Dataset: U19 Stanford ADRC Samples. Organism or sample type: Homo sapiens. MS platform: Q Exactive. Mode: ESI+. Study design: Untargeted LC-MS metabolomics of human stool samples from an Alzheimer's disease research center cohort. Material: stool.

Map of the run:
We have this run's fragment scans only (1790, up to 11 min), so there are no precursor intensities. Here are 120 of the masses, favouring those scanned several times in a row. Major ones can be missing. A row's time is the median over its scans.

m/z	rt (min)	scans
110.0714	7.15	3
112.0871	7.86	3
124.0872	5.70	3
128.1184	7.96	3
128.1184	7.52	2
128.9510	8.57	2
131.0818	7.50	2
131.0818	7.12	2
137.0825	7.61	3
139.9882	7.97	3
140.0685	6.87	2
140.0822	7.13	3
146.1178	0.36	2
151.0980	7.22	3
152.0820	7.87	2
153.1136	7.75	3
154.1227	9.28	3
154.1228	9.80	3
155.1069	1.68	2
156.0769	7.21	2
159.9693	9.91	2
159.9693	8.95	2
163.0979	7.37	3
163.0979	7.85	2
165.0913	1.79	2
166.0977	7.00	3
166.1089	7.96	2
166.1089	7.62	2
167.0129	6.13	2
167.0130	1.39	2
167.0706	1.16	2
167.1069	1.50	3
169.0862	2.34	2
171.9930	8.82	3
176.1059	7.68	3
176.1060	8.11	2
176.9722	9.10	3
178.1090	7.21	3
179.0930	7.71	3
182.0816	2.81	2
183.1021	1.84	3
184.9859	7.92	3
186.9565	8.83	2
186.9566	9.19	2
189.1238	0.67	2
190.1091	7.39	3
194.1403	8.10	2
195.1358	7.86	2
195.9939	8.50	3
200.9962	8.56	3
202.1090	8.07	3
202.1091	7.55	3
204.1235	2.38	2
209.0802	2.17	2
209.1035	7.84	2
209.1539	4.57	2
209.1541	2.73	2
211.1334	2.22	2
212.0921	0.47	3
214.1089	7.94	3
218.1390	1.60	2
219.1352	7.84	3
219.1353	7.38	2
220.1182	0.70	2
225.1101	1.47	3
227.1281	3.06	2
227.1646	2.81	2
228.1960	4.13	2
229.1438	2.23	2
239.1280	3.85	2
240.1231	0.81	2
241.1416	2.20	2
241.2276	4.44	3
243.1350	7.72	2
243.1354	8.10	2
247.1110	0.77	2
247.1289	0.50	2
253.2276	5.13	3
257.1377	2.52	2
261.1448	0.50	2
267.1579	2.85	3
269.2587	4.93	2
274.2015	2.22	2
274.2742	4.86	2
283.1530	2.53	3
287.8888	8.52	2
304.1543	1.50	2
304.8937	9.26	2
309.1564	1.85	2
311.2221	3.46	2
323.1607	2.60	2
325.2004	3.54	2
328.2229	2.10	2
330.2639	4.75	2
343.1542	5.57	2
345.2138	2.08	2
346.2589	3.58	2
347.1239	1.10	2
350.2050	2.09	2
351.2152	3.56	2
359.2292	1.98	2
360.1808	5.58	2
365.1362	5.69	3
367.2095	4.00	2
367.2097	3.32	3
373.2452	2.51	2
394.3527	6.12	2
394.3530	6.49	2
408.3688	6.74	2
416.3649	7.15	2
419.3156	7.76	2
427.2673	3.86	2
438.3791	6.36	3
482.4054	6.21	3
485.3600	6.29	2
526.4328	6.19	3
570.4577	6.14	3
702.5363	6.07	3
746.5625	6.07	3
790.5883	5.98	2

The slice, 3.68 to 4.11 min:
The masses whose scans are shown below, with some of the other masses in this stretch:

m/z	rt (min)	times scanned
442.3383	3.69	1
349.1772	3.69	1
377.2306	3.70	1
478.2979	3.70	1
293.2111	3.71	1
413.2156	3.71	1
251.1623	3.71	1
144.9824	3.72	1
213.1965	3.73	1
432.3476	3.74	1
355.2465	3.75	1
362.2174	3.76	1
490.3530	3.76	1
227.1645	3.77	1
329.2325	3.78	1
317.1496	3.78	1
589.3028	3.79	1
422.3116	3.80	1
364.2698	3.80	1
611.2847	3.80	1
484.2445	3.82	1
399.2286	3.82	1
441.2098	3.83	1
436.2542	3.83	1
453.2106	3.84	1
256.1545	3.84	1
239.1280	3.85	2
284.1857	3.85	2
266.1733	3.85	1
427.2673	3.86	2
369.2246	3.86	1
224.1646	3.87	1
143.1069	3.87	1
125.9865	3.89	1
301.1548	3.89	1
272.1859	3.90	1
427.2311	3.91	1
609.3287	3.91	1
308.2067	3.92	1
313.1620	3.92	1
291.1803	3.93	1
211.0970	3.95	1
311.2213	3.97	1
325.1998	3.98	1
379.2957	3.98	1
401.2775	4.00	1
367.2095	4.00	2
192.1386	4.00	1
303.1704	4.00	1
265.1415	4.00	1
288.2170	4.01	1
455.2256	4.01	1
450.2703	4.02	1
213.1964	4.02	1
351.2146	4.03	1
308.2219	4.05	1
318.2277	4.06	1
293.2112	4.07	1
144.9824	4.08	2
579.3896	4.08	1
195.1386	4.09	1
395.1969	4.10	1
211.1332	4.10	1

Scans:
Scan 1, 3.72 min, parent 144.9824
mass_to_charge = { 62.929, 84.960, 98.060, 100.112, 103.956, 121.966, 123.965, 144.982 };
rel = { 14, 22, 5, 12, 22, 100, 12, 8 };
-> Reads as inorganic or metal-containing ion. Confidence 0.80.

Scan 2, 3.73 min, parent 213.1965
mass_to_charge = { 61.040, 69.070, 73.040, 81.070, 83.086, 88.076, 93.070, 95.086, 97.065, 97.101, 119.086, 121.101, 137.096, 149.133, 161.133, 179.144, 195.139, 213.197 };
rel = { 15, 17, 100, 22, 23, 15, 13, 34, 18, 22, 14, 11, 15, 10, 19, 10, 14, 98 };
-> Likely formula C12H24N2O ([M+H]+, ion C12H25N2O+). Confidence 0.77.
Chance of each structure for C12H24N2O [M+H]+: C=CCCCCCCCCCNC(N)=O (in silico) (20%) | other (80%)
Peak formulas, by exact mass: 69.070 = C5H9+ | 73.040 = C2H5N2O+ | 81.070 = C6H9+ | 83.086 = C6H11+ | 88.076 = C4H10NO+ | 93.070 = C7H9+ | 95.086 = C7H11+ | 97.065 = C6H9O+ | 97.101 = C7H13+ | 121.101 = C9H13+ | 149.133 = C11H17+ | 213.197 = precursor

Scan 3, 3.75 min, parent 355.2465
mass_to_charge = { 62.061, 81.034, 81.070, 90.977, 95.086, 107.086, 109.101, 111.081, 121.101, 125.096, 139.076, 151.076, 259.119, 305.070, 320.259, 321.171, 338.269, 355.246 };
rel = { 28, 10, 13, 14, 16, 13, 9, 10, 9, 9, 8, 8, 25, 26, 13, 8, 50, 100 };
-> By mass alone: 139.076 C8H11O2+, 125.096 C8H13O+, 121.101 C9H13+, 111.081 C7H11O+, 109.101 C8H13+, 107.086 C8H11+, 95.086 C7H11+, 81.070 C6H9+, 81.034 C5H5O+, 62.061 C2H8NO+.

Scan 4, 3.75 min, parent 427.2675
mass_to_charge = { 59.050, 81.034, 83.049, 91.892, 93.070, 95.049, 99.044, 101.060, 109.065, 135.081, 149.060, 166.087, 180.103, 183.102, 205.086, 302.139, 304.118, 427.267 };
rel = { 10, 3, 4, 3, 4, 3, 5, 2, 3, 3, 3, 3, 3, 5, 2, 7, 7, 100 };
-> Probably MG 18:1;O3, C21H40O7, as [M+Na]+. Another ion of the same compound would help confirm this. Confidence 0.75.
Peak formulas, by exact mass: 59.050 = C3H7O+ | 81.034 = C5H5O+ | 83.049 = C5H7O+ | 93.070 = C7H9+ | 95.049 = C6H7O+ | 99.044 = C5H7O2+ | 101.060 = C5H9O2+ | 109.065 = C7H9O+ | 135.081 = C9H11O+ | 149.060 = C9H9O2+ | 183.102 = C10H15O3+ | 205.086 = C12H13O3+ | 427.267 = precursor

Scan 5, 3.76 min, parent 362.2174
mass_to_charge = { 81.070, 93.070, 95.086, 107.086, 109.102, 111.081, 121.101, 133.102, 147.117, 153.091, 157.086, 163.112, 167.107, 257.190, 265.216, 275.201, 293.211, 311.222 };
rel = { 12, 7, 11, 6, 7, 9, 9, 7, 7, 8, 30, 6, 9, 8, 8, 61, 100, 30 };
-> The ion is C17H32NO7+. This scan alone may not settle the call. Some main peaks are unassigned, so the spectrum may be mixed.

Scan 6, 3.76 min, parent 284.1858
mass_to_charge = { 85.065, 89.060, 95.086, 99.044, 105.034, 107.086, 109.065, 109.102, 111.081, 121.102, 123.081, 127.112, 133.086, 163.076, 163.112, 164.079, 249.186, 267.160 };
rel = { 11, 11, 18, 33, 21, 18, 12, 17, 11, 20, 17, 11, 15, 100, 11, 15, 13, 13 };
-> Ion formula probably C15H26NO4+. Confidence 0.84.
Peak formulas, by exact mass: 85.065 = C5H9O+ | 95.086 = C7H11+ | 99.044 = C5H7O2+ | 105.034 = C7H5O+ | 107.086 = C8H11+ | 109.065 = C7H9O+ | 109.102 = C8H13+ | 111.081 = C7H11O+ | 121.102 = C9H13+ | 123.081 = C8H11O+ | 127.112 = C8H15O+ | 163.112 = C11H15O+ | 267.160 = C15H23O4+ (NH3 lost)

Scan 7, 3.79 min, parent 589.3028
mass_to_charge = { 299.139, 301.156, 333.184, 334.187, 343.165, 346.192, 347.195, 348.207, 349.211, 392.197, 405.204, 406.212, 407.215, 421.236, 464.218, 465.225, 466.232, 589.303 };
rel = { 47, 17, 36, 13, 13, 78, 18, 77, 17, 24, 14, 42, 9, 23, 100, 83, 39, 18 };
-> Likely formula C33H40N4O6 ([M+H]+, ion C33H41N4O6+). Confidence 0.83. Likely class: Tetrapyrroles and derivatives.
Chance of each structure for C33H40N4O6 [M+H]+: CC=C1C(=CC2=NC(=Cc3[nH]c(CC4NC(=O)C(CC)=C4C)c(C)c3CCC(=O)O)C(CCC(=O)O)=C2C)NC(=O)C1C (in silico) (10%) | other (90%)
Peak formulas, by exact mass: 299.139 = C17H19N2O3+ | 301.156 = C17H21N2O3+ | 333.184 = C21H23N3O+• | 343.165 = C19H23N2O4+ | 346.192 = C22H24N3O+ | 348.207 = C22H26N3O+ | 392.197 = C23H26N3O3+ | 405.204 = C21H29N2O6+ | 406.212 = C24H28N3O3+ | 421.236 = C25H31N3O3+• | 464.218 = C26H30N3O5+ | 589.303 = precursor

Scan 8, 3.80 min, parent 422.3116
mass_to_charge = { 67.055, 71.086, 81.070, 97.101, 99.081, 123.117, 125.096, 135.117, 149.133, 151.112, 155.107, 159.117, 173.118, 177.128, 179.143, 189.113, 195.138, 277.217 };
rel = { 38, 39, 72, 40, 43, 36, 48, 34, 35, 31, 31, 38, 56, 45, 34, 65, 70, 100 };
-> Elutes with scan 4, and together they fit one molecule, C21H40O7, as [M+Na]+ there and [M+NH4]+ here. Probably MG 18:1;O3, C21H40O7, as [M+NH4]+. Confidence 0.84.
Peak formulas, by exact mass: 67.055 = C5H7+ | 71.086 = C5H11+ | 81.070 = C6H9+ | 97.101 = C7H13+ | 99.081 = C6H11O+ | 123.117 = C9H15+ | 125.096 = C8H13O+ | 135.117 = C10H15+ | 149.133 = C11H17+ | 151.112 = C10H15O+ | 155.107 = C9H15O2+ | 159.117 = C12H15+ | 173.118 = C9H17O3+ | 177.128 = C12H17O+ | 179.143 = C12H19O+ | 189.113 = C9H17O4+ | 195.138 = C12H19O2+ | 277.217 = C18H29O2+

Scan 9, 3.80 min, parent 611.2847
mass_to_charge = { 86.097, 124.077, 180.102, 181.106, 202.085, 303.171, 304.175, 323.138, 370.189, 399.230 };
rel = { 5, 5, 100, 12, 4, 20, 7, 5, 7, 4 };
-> Comes out with scan 7, and the two masses fit one molecule, C33H40N4O6, as [M+H]+ there and [M+Na]+ here. So this ion is probably C33H40N4NaO6+.
Chance of each structure for C33H40N4O6 [M+Na]+: C=CC1=C(C)C(Cc2[nH]c(Cc3[nH]c(CC4NC(=O)C(C)=C4C=C)c(C)c3CCC(=O)O)c(CCC(=O)O)c2C)NC1=O (23%) | other (77%)
Peak formulas, by exact mass: 86.097 = C5H12N+ | 124.077 = C7H10NO+ | 180.102 = C10H14NO2+ | 202.085 = C10H13NNaO2+ | 303.171 = C17H23N2O3+ | 323.138 = C17H20N2NaO3+ | 370.189 = C22H25N3NaO+

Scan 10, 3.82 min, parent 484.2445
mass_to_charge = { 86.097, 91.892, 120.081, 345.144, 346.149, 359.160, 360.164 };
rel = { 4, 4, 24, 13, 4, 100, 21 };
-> Ion formula probably C26H34N3O6+. This scan alone may not settle the call. Confidence 0.77.
Peak formulas, by exact mass: 86.097 = C5H12N+ | 120.081 = C8H10N+ | 345.144 = C18H21N2O5+ | 359.160 = C19H23N2O5+

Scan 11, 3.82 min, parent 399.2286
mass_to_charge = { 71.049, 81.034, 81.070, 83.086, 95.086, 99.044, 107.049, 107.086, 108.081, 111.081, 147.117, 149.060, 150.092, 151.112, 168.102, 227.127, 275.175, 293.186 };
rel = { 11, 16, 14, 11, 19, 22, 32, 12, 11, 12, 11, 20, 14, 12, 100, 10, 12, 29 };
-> Likely formula C23H30N2O4 ([M+H]+, ion C23H31N2O4+). This scan alone may not settle the call. Confidence 0.79.
Peak formulas, by exact mass: 71.049 = C4H7O+ | 81.034 = C5H5O+ | 81.070 = C6H9+ | 83.086 = C6H11+ | 95.086 = C7H11+ | 99.044 = C5H7O2+ | 107.049 = C7H7O+ | 107.086 = C8H11+ | 108.081 = C7H10N+ | 111.081 = C7H11O+ | 147.117 = C11H15+ | 149.060 = C9H9O2+ | 150.092 = C9H12NO+ | 151.112 = C10H15O+ | 168.102 = C9H14NO2+ | 227.127 = C12H19O4+ | 275.175 = C16H23N2O2+ | 293.186 = C16H25N2O3+

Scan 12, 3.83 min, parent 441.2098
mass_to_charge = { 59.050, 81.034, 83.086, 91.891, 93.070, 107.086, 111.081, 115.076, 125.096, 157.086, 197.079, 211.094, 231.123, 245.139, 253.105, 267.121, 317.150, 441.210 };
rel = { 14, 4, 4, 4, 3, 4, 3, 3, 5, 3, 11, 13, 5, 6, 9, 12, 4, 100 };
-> Ion formula probably C20H34NaO9+.
Peak formulas, by exact mass: 59.050 = C3H7O+ | 81.034 = C5H5O+ | 83.086 = C6H11+ | 93.070 = C7H9+ | 107.086 = C8H11+ | 111.081 = C7H11O+ | 115.076 = C6H11O2+ | 125.096 = C8H13O+ | 157.086 = C8H13O3+ | 197.079 = C8H14NaO4+ | 211.094 = C9H16NaO4+ | 231.123 = C11H19O5+ | 245.139 = C12H21O5+ | 253.105 = C11H18NaO5+ | 267.121 = C12H20NaO5+ | 441.210 = precursor

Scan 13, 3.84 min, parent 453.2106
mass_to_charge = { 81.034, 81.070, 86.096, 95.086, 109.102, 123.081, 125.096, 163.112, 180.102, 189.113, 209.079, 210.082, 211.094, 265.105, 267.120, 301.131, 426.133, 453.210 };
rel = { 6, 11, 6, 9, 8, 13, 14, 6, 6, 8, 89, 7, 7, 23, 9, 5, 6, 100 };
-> Likely formula C21H34O9 ([M+Na]+, ion C21H34NaO9+). Confidence 0.85.
Peak formulas, by exact mass: 81.034 = C5H5O+ | 81.070 = C6H9+ | 95.086 = C7H11+ | 109.102 = C8H13+ | 123.081 = C8H11O+ | 125.096 = C8H13O+ | 163.112 = C11H15O+ | 189.113 = C9H17O4+ | 209.079 = C9H14NaO4+ | 211.094 = C9H16NaO4+ | 265.105 = C12H18NaO5+ | 267.120 = C12H20NaO5+ | 453.210 = precursor

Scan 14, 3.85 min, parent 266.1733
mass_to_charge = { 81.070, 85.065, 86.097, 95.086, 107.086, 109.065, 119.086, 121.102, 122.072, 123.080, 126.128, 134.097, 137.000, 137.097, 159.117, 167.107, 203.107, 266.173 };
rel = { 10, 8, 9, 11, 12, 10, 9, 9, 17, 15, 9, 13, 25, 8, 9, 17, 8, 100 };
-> Likely formula C13H25NO3 ([M+Na]+, ion C13H25NNaO3+). Another ion of the same compound would help confirm this. Confidence 0.74.
Peak formulas, by exact mass: 81.070 = C6H9+ | 85.065 = C5H9O+ | 86.097 = C5H12N+ | 95.086 = C7H11+ | 107.086 = C8H11+ | 109.065 = C7H9O+ | 119.086 = C9H11+ | 121.102 = C9H13+ | 123.080 = C8H11O+ | 126.128 = C8H16N+ | 134.097 = C9H12N+ | 137.097 = C9H13O+ | 159.117 = C12H15+ | 167.107 = C10H15O2+ | 266.173 = precursor

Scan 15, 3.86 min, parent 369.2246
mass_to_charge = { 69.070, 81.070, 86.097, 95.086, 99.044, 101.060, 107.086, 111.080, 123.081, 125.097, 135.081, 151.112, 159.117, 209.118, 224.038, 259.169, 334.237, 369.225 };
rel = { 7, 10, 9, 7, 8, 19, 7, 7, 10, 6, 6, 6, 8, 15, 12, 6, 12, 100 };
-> By mass alone: 159.117 C12H15+, 151.112 C10H15O+, 135.081 C9H11O+, 125.097 C8H13O+, 123.081 C8H11O+, 111.080 C7H11O+, 107.086 C8H11+, 101.060 C5H9O2+, 99.044 C5H7O2+, 95.086 C7H11+, 86.097 C5H12N+, 81.070 C6H9+, 69.070 C5H9+. Often a marker: 86.097 (leucine or isoleucine immonium); isomers are possible.

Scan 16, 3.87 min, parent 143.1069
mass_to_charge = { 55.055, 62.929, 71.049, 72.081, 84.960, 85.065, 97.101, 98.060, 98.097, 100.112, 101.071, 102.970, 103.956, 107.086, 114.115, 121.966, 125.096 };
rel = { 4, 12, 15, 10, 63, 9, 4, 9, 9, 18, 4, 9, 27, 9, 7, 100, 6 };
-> The ion is C8H15O2+. This scan alone may not settle the call. Some main peaks are unassigned, so the spectrum may be mixed.

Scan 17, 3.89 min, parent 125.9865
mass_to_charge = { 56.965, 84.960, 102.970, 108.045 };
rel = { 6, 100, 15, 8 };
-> Probably not a sample metabolite as such: calcium adduct ion, CaC3H4NO2+. Confidence 0.65.

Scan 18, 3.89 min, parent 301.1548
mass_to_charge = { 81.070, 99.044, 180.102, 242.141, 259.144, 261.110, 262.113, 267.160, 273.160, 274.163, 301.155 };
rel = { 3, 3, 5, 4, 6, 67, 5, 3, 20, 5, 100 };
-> Ion formula probably C17H21N2O3+. Possibly formed in the source.

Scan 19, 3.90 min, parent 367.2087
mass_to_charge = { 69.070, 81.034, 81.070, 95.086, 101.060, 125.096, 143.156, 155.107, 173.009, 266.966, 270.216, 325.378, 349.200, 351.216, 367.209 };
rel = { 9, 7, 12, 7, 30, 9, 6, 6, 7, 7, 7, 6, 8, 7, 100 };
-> Ion formula probably C18H32NaO6+. This scan alone may not settle the call. Confidence 0.54.
Peak formulas, by exact mass: 69.070 = C5H9+ | 81.034 = C5H5O+ | 81.070 = C6H9+ | 95.086 = C7H11+ | 101.060 = C5H9O2+ | 125.096 = C8H13O+ | 155.107 = C9H15O2+ | 349.200 = C18H30NaO5+ (H2O lost) | 367.209 = precursor

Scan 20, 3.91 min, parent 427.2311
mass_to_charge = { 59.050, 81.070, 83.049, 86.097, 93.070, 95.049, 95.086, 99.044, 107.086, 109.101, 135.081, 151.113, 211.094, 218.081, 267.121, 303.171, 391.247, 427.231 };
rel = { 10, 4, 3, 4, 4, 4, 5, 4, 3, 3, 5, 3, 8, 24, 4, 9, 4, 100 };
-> By mass alone: 151.113 C10H15O+, 135.081 C9H11O+, 109.101 C8H13+, 107.086 C8H11+, 99.044 C5H7O2+, 95.086 C7H11+, 95.049 C6H7O+, 93.070 C7H9+, 86.097 C5H12N+, 83.049 C5H7O+, 81.070 C6H9+, 59.050 C3H7O+. Often a marker: 86.097 (leucine or isoleucine immonium); isomers are possible.

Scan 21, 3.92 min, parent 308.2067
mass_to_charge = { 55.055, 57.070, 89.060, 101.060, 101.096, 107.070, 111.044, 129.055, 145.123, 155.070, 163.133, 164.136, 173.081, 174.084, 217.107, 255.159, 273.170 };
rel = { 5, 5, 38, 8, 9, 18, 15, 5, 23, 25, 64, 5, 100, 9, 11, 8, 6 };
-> The ion is C14H30NO6+. Confidence 1.00.
Peak formulas, by exact mass: 55.055 = C4H7+ | 57.070 = C4H9+ | 89.060 = C4H9O2+ | 101.060 = C5H9O2+ | 101.096 = C6H13O+ | 107.070 = C4H11O3+ | 111.044 = C6H7O2+ | 129.055 = C6H9O3+ | 145.123 = C8H17O2+ | 155.070 = C8H11O3+ | 163.133 = C8H19O3+ | 255.159 = C14H23O4+ (2 H2O + NH3 lost) | 273.170 = C14H25O5+ (H2O + NH3 lost)

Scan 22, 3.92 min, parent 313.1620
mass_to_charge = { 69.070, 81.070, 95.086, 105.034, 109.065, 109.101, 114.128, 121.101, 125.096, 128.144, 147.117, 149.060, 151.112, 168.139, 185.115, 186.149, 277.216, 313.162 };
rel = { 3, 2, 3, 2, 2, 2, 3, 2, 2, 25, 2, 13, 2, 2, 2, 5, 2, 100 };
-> The ion is C14H26NaO6+. Another ion of the same compound would help confirm this.

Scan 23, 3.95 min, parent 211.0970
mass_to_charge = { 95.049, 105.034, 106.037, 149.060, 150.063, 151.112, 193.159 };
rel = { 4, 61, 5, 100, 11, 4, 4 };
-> Tentatively 2-(2-Hydroxyethoxy)ethyl benzoate, O=C(OCCOCCO)c1ccccc1 or a related isomer (C11H14O4, [M+H]+). Confidence 0.52. Likely class: Benzene and substituted derivatives.
Chance of each structure for C11H14O4 [M+H]+: 2-(2-Hydroxyethoxy)ethyl benzoate, O=C(OCCOCCO)c1ccccc1 (42%) | other (58%)
Peak formulas, by exact mass: 95.049 = C6H7O+ | 105.034 = C7H5O+ | 149.060 = C9H9O2+ (C2H6O2 lost)

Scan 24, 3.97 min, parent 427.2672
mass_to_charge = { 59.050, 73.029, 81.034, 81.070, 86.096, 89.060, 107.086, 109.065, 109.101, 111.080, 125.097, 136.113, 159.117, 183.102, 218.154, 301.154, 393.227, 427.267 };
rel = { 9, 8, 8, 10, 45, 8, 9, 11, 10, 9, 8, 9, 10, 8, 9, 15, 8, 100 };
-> By mass alone: 159.117 C12H15+, 136.113 C9H14N+, 125.097 C8H13O+, 111.080 C7H11O+, 109.101 C8H13+, 109.065 C7H9O+, 107.086 C8H11+, 89.060 C4H9O2+, 86.096 C5H12N+, 81.070 C6H9+, 81.034 C5H5O+, 73.029 C3H5O2+, 59.050 C3H7O+. Often a marker: 89.060 (polyethylene glycol unit), 86.096 (leucine or isoleucine immonium); isomers are possible.

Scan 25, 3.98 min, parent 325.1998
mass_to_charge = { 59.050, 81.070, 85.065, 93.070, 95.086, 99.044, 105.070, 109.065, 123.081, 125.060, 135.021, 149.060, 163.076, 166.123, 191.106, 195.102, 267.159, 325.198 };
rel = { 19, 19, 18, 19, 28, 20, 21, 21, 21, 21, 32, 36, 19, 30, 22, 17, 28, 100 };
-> Ion formula probably C18H29O5+. This scan alone may not settle the call. Confidence 0.67.
Peak formulas, by exact mass: 59.050 = C3H7O+ | 81.070 = C6H9+ | 85.065 = C5H9O+ | 93.070 = C7H9+ | 95.086 = C7H11+ | 99.044 = C5H7O2+ | 105.070 = C8H9+ | 109.065 = C7H9O+ | 123.081 = C8H11O+ | 125.060 = C7H9O2+ | 149.060 = C9H9O2+ | 163.076 = C10H11O2+ | 191.106 = C12H15O2+ | 195.102 = C11H15O3+ | 267.159 = C15H23O4+ (C3H6O lost) | 325.198 = precursor

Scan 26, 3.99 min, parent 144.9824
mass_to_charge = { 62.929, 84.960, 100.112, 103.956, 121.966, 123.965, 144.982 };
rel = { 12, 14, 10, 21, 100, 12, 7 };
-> Reads as inorganic or metal-containing ion. Confidence 0.80.

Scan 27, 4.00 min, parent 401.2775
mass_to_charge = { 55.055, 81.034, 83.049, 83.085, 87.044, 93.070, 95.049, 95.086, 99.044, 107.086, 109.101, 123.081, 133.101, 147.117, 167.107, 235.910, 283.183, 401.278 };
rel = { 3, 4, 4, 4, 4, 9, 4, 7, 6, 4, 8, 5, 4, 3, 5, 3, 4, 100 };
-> Likely formula C22H38N2O3 ([M+Na]+, ion C22H38N2NaO3+). Another ion of the same compound would help confirm this. Confidence 0.78.
Peak formulas, by exact mass: 55.055 = C4H7+ | 81.034 = C5H5O+ | 83.049 = C5H7O+ | 83.085 = C6H11+ | 87.044 = C4H7O2+ | 93.070 = C7H9+ | 95.049 = C6H7O+ | 95.086 = C7H11+ | 99.044 = C5H7O2+ | 107.086 = C8H11+ | 109.101 = C8H13+ | 123.081 = C8H11O+ | 133.101 = C10H13+ | 147.117 = C11H15+ | 167.107 = C10H15O2+ | 401.278 = precursor

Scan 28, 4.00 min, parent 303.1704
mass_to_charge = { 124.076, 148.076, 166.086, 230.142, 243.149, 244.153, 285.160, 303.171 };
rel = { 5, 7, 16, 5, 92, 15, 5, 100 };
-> Tentatively CCC1=C(C)C(=O)NC1=Cc1[nH]c(C)c(CCC(=O)O)c1C or a related isomer (C17H22N2O3, [M+H]+). Confidence 0.52. Likely class: Tetrapyrroles and derivatives.
Chance of each structure for C17H22N2O3 [M+H]+: CCC1=C(C)C(=O)NC1=Cc1[nH]c(C)c(CCC(=O)O)c1C (29%) | CCC1=C(CC)C(=Cc2[nH]cc(CCC(=O)O)c2C)NC1=O (5%) | CCC1=C(C)C(=O)NC1=Cc1cc(C)c(CCCC(=O)O)[nH]1 (4%) | other (62%)
Peak formulas, by exact mass: 124.076 = C7H10NO+ | 148.076 = C9H10NO+ | 166.086 = C9H12NO2+ | 243.149 = C15H19N2O+ (C2H4O2 lost) | 285.160 = C17H21N2O2+ (H2O lost) | 303.171 = precursor

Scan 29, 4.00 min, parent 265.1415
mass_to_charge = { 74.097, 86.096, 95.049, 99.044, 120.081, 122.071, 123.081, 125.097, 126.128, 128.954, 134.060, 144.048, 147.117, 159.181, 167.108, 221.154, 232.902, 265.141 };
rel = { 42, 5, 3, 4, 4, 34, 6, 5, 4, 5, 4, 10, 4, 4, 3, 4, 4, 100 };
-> By mass alone: 147.117 C11H15+, 126.128 C8H16N+, 125.097 C8H13O+, 123.081 C8H11O+, 122.071 C6H8N3+, 120.081 C8H10N+, 99.044 C5H7O2+, 95.049 C6H7O+, 86.096 C5H12N+, 74.097 C4H12N+.

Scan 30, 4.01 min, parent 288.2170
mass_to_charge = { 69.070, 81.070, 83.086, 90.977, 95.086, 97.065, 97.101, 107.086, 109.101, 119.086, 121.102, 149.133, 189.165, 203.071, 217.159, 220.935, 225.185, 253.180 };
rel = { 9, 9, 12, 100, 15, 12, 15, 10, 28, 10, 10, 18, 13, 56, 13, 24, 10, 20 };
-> Likely formula C15H26O4 ([M+NH4]+, ion C15H30NO4+).

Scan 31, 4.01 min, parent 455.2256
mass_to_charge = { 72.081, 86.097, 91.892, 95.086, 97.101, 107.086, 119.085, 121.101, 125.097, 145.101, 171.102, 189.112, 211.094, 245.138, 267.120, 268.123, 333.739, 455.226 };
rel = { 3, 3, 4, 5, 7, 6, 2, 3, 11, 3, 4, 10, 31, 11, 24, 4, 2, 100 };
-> By mass alone: 171.102 C9H15O3+, 145.101 C11H13+, 125.097 C8H13O+, 121.101 C9H13+, 119.085 C9H11+, 107.086 C8H11+, 97.101 C7H13+, 95.086 C7H11+, 86.097 C5H12N+, 72.081 C4H10N+.

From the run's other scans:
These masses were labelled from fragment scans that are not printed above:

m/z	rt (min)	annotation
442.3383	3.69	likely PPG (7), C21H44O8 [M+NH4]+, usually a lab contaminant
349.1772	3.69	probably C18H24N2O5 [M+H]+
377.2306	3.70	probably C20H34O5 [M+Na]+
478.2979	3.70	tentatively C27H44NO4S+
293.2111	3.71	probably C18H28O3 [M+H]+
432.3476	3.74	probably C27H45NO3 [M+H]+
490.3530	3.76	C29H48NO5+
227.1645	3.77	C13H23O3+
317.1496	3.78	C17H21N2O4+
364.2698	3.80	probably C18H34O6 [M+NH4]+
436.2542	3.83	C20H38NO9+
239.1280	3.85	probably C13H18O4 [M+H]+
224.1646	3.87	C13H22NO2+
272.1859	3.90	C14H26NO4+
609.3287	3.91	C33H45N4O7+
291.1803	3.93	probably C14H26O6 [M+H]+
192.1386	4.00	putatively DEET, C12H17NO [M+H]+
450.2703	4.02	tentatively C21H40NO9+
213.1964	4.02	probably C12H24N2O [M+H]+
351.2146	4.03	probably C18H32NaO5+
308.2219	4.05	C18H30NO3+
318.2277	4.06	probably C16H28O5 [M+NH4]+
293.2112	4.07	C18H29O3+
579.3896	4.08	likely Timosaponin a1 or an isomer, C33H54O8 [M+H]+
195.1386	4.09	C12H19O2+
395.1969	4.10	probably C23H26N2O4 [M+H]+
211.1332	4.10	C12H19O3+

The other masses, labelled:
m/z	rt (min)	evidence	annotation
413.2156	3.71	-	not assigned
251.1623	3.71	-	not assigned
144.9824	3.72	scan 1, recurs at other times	probably an inorganic or metal-containing ion (perhaps background, or a peak's tail)
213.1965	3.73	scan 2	probably C12H24N2O [M+H]+
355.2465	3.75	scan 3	not assigned
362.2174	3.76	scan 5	probably C17H32NO7+ (the spectrum may be mixed)
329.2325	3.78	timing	probably [M+H-H2O]+ of the molecule that gives 364.2698 (C18H34O6)
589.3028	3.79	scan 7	probably C33H40N4O6 [M+H]+
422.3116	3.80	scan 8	likely MG 18:1;O3, C21H40O7 [M+NH4]+
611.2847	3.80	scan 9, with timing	probably [M+Na]+ of the molecule that gives 589.3028 (C33H40N4O6)
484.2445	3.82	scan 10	tentatively C26H34N3O6+
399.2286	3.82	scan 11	probably C23H30N2O4 [M+H]+
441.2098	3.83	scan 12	tentatively C20H34NaO9+
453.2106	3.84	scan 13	probably C21H34O9 [M+Na]+
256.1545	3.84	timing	probably [M+NH4]+ of the molecule that gives 239.1280 (C13H18O4)
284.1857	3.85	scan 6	tentatively C15H26NO4+
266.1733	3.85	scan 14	probably C13H25NO3 [M+Na]+
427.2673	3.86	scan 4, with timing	probably [M+Na]+ of the molecule that gives 422.3116 (likely MG 18:1;O3)
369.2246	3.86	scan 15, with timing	probably [M+Na]+ of the molecule that gives 364.2698 (C18H34O6)
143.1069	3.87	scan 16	probably C8H15O2+ (the spectrum may be mixed)
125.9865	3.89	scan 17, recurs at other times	probably a calcium adduct ion (perhaps background, or a peak's tail)
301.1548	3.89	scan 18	tentatively C17H21N2O3+
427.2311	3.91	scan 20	not assigned
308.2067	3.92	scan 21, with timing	probably [M+NH4]+ of the molecule that gives 291.1803 (C14H26O6)
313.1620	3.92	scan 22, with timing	probably [M+Na]+ of the molecule that gives 291.1803 (C14H26O6)
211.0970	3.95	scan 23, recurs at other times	tentatively 2-(2-Hydroxyethoxy)ethyl benzoate or an isomer, C11H14O4 [M+H]+, usually a lab contaminant (perhaps background, or a peak's tail)
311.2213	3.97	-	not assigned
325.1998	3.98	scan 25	tentatively C18H29O5+
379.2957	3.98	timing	probably [M+H]+ of the molecule that gives 401.2775 (C22H38N2O3)
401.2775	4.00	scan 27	probably C22H38N2O3 [M+Na]+
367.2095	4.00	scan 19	tentatively C18H32NaO6+
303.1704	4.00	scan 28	tentatively CCC1=C(C)C(=O)NC1=Cc1[nH]c(C)c(CCC(=O)O)c1C or an isomer, C17H22N2O3 [M+H]+
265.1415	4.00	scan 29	not assigned
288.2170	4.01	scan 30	probably C15H26O4 [M+NH4]+
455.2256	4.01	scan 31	not assigned
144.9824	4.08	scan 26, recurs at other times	probably an inorganic or metal-containing ion (perhaps background, or a peak's tail)

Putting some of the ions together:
- At 3.79 min, 2 masses probably come from one molecule, C33H40N4O6: 589.3028 [M+H]+ and 611.2847 [M+Na]+.
- At 3.80 min, 2 masses probably come from one molecule, likely MG 18:1;O3 (C21H40O7): 422.3116 [M+NH4]+ and 427.2673 [M+Na]+.
- At 3.80 min, 3 masses probably come from one molecule, C18H34O6: 364.2698 [M+NH4]+, 369.2246 [M+Na]+ and 329.2325 [M+H-H2O]+.
- At 3.85 min, 2 masses probably come from one molecule, C13H18O4: 239.1280 [M+H]+ and 256.1545 [M+NH4]+.
- At 3.93 min, 3 masses probably come from one molecule, C14H26O6: 291.1803 [M+H]+, 313.1620 [M+Na]+ and 308.2067 [M+NH4]+.
- At 4.00 min, 2 masses probably come from one molecule, C22H38N2O3: 401.2775 [M+Na]+ and 379.2957 [M+H]+.